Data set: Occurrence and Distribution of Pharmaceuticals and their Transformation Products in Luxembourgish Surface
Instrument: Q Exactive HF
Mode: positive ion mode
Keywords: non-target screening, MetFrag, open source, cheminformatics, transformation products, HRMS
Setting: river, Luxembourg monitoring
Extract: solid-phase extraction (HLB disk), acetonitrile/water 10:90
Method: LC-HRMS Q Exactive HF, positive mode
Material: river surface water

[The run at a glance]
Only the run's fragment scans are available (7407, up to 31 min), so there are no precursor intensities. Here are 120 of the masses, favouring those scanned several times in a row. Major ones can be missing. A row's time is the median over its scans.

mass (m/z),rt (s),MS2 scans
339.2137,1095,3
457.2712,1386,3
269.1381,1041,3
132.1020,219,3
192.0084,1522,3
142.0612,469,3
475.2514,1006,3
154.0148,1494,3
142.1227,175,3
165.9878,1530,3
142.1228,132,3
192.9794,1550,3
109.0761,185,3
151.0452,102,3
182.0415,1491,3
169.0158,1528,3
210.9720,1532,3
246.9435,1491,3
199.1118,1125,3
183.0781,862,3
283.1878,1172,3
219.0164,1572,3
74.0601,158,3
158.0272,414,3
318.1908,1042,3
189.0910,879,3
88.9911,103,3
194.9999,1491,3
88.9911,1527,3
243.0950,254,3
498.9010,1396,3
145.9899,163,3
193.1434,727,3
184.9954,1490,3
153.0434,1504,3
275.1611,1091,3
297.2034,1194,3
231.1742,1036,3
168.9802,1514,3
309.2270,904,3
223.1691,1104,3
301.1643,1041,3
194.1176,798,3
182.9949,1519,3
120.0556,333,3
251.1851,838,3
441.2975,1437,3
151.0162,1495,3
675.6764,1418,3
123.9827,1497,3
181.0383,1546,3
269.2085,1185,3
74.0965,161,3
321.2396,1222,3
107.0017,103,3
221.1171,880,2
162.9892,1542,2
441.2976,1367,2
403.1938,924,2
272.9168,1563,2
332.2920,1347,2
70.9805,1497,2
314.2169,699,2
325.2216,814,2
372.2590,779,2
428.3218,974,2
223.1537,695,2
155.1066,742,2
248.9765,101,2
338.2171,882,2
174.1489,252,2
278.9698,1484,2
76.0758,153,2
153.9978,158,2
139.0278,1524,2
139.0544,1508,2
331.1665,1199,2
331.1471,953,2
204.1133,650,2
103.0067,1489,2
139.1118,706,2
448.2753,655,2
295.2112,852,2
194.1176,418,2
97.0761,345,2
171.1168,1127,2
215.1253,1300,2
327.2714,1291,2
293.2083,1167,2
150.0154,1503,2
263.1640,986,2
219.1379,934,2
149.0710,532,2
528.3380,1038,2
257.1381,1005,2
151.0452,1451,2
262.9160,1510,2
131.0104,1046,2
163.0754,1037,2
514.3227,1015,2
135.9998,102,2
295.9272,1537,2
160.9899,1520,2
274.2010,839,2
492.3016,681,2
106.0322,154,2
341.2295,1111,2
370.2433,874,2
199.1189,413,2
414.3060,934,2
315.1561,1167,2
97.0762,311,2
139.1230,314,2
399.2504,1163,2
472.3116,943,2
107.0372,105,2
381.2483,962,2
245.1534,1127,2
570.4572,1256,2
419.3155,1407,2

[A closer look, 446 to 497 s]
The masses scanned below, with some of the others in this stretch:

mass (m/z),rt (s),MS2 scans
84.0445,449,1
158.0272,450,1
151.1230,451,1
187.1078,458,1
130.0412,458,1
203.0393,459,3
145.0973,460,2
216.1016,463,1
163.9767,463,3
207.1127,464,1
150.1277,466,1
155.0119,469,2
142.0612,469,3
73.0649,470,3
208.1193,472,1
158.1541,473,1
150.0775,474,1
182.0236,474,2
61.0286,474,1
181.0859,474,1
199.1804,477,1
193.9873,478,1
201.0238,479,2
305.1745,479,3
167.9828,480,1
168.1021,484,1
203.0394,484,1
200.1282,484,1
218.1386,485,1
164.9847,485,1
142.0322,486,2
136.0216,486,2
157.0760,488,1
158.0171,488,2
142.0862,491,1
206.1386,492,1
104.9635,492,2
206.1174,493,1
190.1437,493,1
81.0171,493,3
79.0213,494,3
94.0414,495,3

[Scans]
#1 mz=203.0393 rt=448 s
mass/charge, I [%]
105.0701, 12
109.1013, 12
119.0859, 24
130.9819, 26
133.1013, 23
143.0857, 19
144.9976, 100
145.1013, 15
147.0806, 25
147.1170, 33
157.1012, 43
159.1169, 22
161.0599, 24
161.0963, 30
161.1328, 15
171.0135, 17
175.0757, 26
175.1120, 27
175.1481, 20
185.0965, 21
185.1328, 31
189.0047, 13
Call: Losses from the precursor: CH4O to 171.0135. By mass alone: 105.0701 C8H9+.

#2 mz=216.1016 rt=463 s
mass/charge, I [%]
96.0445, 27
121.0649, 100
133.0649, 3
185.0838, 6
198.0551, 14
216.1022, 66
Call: Likely formula C13H13NO2 ([M+H]+, ion C13H14NO2+). Estimated probability 0.83.
Peak formulas, by exact mass:
96.0445: C5H6NO+
121.0649: C8H9O+
216.1022: C13H14NO2+ (precursor)

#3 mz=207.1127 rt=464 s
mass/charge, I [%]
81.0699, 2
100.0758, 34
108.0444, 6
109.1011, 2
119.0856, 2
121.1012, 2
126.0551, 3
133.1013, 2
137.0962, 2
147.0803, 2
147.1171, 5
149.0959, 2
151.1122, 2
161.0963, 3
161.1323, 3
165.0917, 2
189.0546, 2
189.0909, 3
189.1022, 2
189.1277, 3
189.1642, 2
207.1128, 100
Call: Likely formula C11H14N2O2 ([M+H]+, ion C11H15N2O2+). Estimated probability 0.84.
Peak formulas, by exact mass:
81.0699: C6H9+
100.0758: C5H10NO+
108.0444: C6H6NO+
109.1011: C8H13+
119.0856: C9H11+
121.1012: C9H13+
126.0551: C6H8NO2+
133.1013: C10H13+
137.0962: C9H13O+
147.0803: C10H11O+
149.0959: C10H13O+
151.1122: C10H15O+
165.0917: C10H13O2+
189.1022: C11H13N2O+
207.1128: C11H15N2O2+ (precursor)

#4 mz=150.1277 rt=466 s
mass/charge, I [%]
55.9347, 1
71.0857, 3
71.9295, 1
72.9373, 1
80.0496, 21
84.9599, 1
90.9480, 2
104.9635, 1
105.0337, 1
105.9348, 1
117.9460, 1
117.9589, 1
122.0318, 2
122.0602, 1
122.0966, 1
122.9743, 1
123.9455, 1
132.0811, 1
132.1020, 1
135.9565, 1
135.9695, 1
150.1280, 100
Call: Ion formula C10H16N+; adduct and structure open. Estimated probability 0.99.
Peak formulas, by exact mass:
71.0857: C5H11+
80.0496: C5H6N+
122.0966: C8H12N+
150.1280: C10H16N+ (precursor)
Structure candidates for C10H16N [M]+, most likely first:
1-pentylpyridin-1-ium, CCCCC[n+]1ccccc1: 16%
1-(3-methylbutyl)pyridin-1-ium, CC(C)CC[n+]1ccccc1: 11%
1-(2-methylbutyl)pyridin-1-ium, CCC(C)C[n+]1ccccc1: 4%
none of these: 69%

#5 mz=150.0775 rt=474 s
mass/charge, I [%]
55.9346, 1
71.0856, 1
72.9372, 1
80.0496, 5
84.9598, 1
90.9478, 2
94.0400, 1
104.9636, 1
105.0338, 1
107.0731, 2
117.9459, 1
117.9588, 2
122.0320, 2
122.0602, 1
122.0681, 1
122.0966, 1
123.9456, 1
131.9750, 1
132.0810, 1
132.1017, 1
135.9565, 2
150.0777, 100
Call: Tentative composition C6H8N5+.

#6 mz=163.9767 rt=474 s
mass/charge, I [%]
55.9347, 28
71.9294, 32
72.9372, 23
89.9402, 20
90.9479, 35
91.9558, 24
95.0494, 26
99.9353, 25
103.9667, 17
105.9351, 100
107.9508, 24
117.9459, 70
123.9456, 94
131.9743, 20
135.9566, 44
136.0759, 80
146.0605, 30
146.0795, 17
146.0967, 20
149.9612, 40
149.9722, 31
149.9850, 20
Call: Likely inorganic or metal-containing ion. Estimated probability 0.80.

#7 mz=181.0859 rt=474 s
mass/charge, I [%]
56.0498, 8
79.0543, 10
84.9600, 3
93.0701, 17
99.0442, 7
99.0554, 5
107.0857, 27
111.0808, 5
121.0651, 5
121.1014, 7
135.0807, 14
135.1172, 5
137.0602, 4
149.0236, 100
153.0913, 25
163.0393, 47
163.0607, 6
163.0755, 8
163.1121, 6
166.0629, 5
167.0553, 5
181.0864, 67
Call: Ion formula C10H13O3+; adduct and structure open.

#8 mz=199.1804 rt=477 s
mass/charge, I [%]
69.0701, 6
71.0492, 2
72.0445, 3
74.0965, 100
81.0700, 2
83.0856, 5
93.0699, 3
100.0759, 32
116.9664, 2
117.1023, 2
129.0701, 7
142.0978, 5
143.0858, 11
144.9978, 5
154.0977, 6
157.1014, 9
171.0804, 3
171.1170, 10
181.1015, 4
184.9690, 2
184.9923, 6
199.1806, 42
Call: Tentatively 3-cyclohexyl-1,1-diethylurea, CCN(CC)C(=O)NC1CCCCC1 or a related isomer (C11H22N2O, [M+H]+). Estimated probability 0.50. Class: Organic carbonic acids and derivatives.
Peak formulas, by exact mass:
69.0701: C5H9+
74.0965: C4H12N+
83.0856: C6H11+
100.0759: C5H10NO+
199.1806: C11H23N2O+ (precursor)
Structure candidates for C11H22N2O [M+H]+, most likely first:
3-cyclohexyl-1,1-diethylurea, CCN(CC)C(=O)NC1CCCCC1: 28%
none of these: 72%

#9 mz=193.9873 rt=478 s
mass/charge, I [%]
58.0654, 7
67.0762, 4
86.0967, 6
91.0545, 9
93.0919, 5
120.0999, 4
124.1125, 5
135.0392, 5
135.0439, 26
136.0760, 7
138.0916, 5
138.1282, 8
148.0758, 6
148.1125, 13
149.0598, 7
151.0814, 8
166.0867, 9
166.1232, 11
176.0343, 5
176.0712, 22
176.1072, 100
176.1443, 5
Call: No annotation.

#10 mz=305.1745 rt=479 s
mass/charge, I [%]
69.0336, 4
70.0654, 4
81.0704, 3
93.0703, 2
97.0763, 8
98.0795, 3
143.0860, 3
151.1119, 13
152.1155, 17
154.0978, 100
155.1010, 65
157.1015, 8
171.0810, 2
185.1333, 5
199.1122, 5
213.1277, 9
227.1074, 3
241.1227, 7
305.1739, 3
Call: Tentative composition C18H25O4+. The call may need more than this one scan.

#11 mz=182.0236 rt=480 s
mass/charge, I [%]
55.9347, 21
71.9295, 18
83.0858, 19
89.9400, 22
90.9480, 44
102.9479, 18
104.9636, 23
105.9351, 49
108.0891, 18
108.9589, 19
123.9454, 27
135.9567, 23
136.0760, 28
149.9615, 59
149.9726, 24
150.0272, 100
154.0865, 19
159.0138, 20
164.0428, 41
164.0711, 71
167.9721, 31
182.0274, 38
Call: Probably not a sample metabolite as such: iron adduct ion, FeC4H14O4+. Estimated probability 0.90.

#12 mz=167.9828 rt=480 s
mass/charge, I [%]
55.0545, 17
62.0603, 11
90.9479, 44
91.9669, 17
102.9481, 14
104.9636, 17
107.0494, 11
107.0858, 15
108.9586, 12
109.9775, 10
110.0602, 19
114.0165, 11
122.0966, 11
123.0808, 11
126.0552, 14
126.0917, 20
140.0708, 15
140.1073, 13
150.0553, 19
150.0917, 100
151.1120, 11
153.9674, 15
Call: Unknown.

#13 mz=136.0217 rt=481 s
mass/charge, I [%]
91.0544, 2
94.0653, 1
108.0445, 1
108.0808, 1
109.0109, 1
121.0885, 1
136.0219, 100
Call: Tentative composition C7H6NS+.

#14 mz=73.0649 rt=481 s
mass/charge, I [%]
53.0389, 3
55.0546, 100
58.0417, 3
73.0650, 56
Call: Likely formula C4H8O ([M+H]+, ion C4H9O+). Estimated probability 0.95. Class: Organooxygen compounds.
Peak formulas, by exact mass:
55.0546: C4H7+
73.0650: C4H9O+ (precursor)
Structure candidates for C4H8O [M+H]+, most likely first:
Butanone, CCC(C)=O: 47%
2-methylpropanal, CC(C)C=O: 11%
none of these: 42%

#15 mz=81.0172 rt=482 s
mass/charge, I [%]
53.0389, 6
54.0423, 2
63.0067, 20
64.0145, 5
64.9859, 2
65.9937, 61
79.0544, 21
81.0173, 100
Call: Losses from the precursor: H2O to 63.0067.

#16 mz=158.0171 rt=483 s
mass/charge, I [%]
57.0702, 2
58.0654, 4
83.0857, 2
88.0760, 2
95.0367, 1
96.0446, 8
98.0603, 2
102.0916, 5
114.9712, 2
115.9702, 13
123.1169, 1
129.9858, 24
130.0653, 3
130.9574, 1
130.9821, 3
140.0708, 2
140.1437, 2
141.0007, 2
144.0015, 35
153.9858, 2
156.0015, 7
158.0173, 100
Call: Likely metal adduct ion. Estimated probability 0.65.

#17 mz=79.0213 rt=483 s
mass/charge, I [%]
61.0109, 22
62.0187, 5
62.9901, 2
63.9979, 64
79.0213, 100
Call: [M+H]+ of C2H6OS: Dimethyl sulfoxide, C[S+](C)[O-]. Estimated probability 0.90.
Peak formulas, by exact mass:
61.0109: C2H5S+
79.0213: C2H7OS+ (precursor)
Structure candidates for C2H6OS [M+H]+, most likely first:
Dimethyl sulfoxide, C[S+](C)[O-]: 90%
none of these: 10%

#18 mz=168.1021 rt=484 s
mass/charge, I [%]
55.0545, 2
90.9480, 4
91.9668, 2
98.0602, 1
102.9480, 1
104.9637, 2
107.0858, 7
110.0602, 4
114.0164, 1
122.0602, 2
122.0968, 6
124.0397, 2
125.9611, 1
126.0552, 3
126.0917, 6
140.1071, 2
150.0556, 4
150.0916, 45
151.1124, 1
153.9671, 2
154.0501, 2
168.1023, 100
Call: Ion formula C9H14NO2+; adduct and structure open. This ion alone may not settle the call. Estimated probability 0.97.
Peak formulas, by exact mass:
55.0545: C4H7+
107.0858: C8H11+
110.0602: C6H8NO+
122.0968: C8H12N+
124.0397: C6H6NO2+
126.0552: C6H8NO2+
126.0917: C7H12NO+
150.0916: C9H12NO+
168.1023: C9H14NO2+ (precursor)

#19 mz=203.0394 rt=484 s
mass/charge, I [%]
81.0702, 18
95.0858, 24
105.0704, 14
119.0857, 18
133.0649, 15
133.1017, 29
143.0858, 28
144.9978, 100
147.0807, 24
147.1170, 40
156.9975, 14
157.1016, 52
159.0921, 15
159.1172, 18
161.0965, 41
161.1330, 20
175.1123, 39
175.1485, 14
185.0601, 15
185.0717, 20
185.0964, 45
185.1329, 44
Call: Losses from the precursor: C2H6O to 156.9975. By mass alone: 105.0704 C8H9+, 95.0858 C7H11+, 81.0702 C6H9+.

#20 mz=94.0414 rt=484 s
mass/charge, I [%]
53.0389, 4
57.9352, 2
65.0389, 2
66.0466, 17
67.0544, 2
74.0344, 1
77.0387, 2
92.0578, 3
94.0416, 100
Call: Losses from the precursor: CO to 66.0466. By mass alone: 77.0387 C6H5+, 65.0389 C5H5+, 53.0389 C4H5+.

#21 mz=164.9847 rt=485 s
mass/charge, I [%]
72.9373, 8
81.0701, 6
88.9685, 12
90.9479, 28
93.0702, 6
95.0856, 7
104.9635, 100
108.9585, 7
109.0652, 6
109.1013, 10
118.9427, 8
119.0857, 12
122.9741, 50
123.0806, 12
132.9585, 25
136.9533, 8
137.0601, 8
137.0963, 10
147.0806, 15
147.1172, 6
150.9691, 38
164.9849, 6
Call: Probably not a sample metabolite as such: iron adduct ion, FeC3H9O4+. Estimated probability 0.97.

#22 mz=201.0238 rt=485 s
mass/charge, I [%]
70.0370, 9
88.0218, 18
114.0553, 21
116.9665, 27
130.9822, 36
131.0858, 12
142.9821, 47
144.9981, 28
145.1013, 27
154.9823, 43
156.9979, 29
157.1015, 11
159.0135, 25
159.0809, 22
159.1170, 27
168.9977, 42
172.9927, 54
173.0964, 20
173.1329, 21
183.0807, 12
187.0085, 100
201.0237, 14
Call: Losses from the precursor: C2H4 to 172.9927, CH4O to 168.9977, C2H2O to 159.0135, C2H6O to 154.9823.

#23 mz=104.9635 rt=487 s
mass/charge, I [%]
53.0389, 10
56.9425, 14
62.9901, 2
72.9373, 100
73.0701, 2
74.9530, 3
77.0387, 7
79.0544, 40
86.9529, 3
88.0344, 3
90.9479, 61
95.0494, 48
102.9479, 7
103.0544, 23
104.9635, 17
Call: Probably not a sample metabolite as such: iron adduct ion, FeCH5O2+. Estimated probability 0.97.

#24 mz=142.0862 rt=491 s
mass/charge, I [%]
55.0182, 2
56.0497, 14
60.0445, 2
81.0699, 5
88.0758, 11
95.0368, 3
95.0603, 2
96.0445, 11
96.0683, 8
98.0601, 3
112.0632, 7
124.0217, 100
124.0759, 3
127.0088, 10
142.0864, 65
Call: Likely formula C7H11NO2 ([M+H]+, ion C7H12NO2+).

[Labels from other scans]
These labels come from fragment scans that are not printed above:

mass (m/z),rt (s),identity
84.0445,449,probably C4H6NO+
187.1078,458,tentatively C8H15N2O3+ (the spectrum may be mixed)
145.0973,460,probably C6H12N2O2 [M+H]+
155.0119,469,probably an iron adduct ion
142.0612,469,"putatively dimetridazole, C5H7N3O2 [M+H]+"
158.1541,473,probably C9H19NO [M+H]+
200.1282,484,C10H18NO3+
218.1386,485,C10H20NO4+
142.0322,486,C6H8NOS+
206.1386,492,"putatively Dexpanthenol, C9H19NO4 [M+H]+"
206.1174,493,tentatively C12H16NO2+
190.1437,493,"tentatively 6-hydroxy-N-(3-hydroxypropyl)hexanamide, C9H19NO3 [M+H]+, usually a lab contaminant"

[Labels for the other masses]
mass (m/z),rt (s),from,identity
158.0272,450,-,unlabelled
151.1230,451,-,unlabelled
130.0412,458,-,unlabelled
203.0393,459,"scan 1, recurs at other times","unlabelled (perhaps background, or a peak's tail)"
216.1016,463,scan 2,probably C13H13NO2 [M+H]+
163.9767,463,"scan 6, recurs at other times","probably an inorganic or metal-containing ion (perhaps background, or a peak's tail)"
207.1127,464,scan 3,probably C11H14N2O2 [M+H]+
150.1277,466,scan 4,C10H16N+
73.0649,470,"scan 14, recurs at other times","probably C4H8O [M+H]+ (perhaps background, or a peak's tail)"
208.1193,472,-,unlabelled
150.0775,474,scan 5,tentatively C6H8N5+
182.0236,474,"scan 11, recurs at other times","probably an iron adduct ion (perhaps background, or a peak's tail)"
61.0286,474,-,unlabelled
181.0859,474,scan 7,probably C10H13O3+
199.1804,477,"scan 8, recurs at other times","tentatively 3-cyclohexyl-1,1-diethylurea or an isomer, C11H22N2O [M+H]+ (perhaps background, or a peak's tail)"
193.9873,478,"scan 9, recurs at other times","unlabelled (perhaps background, or a peak's tail)"
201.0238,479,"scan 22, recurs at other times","unlabelled (perhaps background, or a peak's tail)"
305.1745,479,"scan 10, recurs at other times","tentatively C18H25O4+ (perhaps background, or a peak's tail)"
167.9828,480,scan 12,unlabelled
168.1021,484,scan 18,probably C9H14NO2+
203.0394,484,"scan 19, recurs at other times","unlabelled (perhaps background, or a peak's tail)"
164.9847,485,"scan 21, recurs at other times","probably an iron adduct ion (perhaps background, or a peak's tail)"
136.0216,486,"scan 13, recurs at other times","tentatively C7H6NS+ (perhaps background, or a peak's tail)"
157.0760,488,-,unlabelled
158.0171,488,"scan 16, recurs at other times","probably a metal adduct ion (perhaps background, or a peak's tail)"
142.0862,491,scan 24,probably C7H11NO2 [M+H]+
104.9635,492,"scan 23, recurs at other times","probably an iron adduct ion (perhaps background, or a peak's tail)"
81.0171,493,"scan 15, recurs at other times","unlabelled (perhaps background, or a peak's tail)"
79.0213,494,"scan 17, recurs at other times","Dimethyl sulfoxide, C2H6OS [M+H]+, usually a lab contaminant (perhaps background, or a peak's tail)"
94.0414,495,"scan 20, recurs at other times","unlabelled (perhaps background, or a peak's tail)"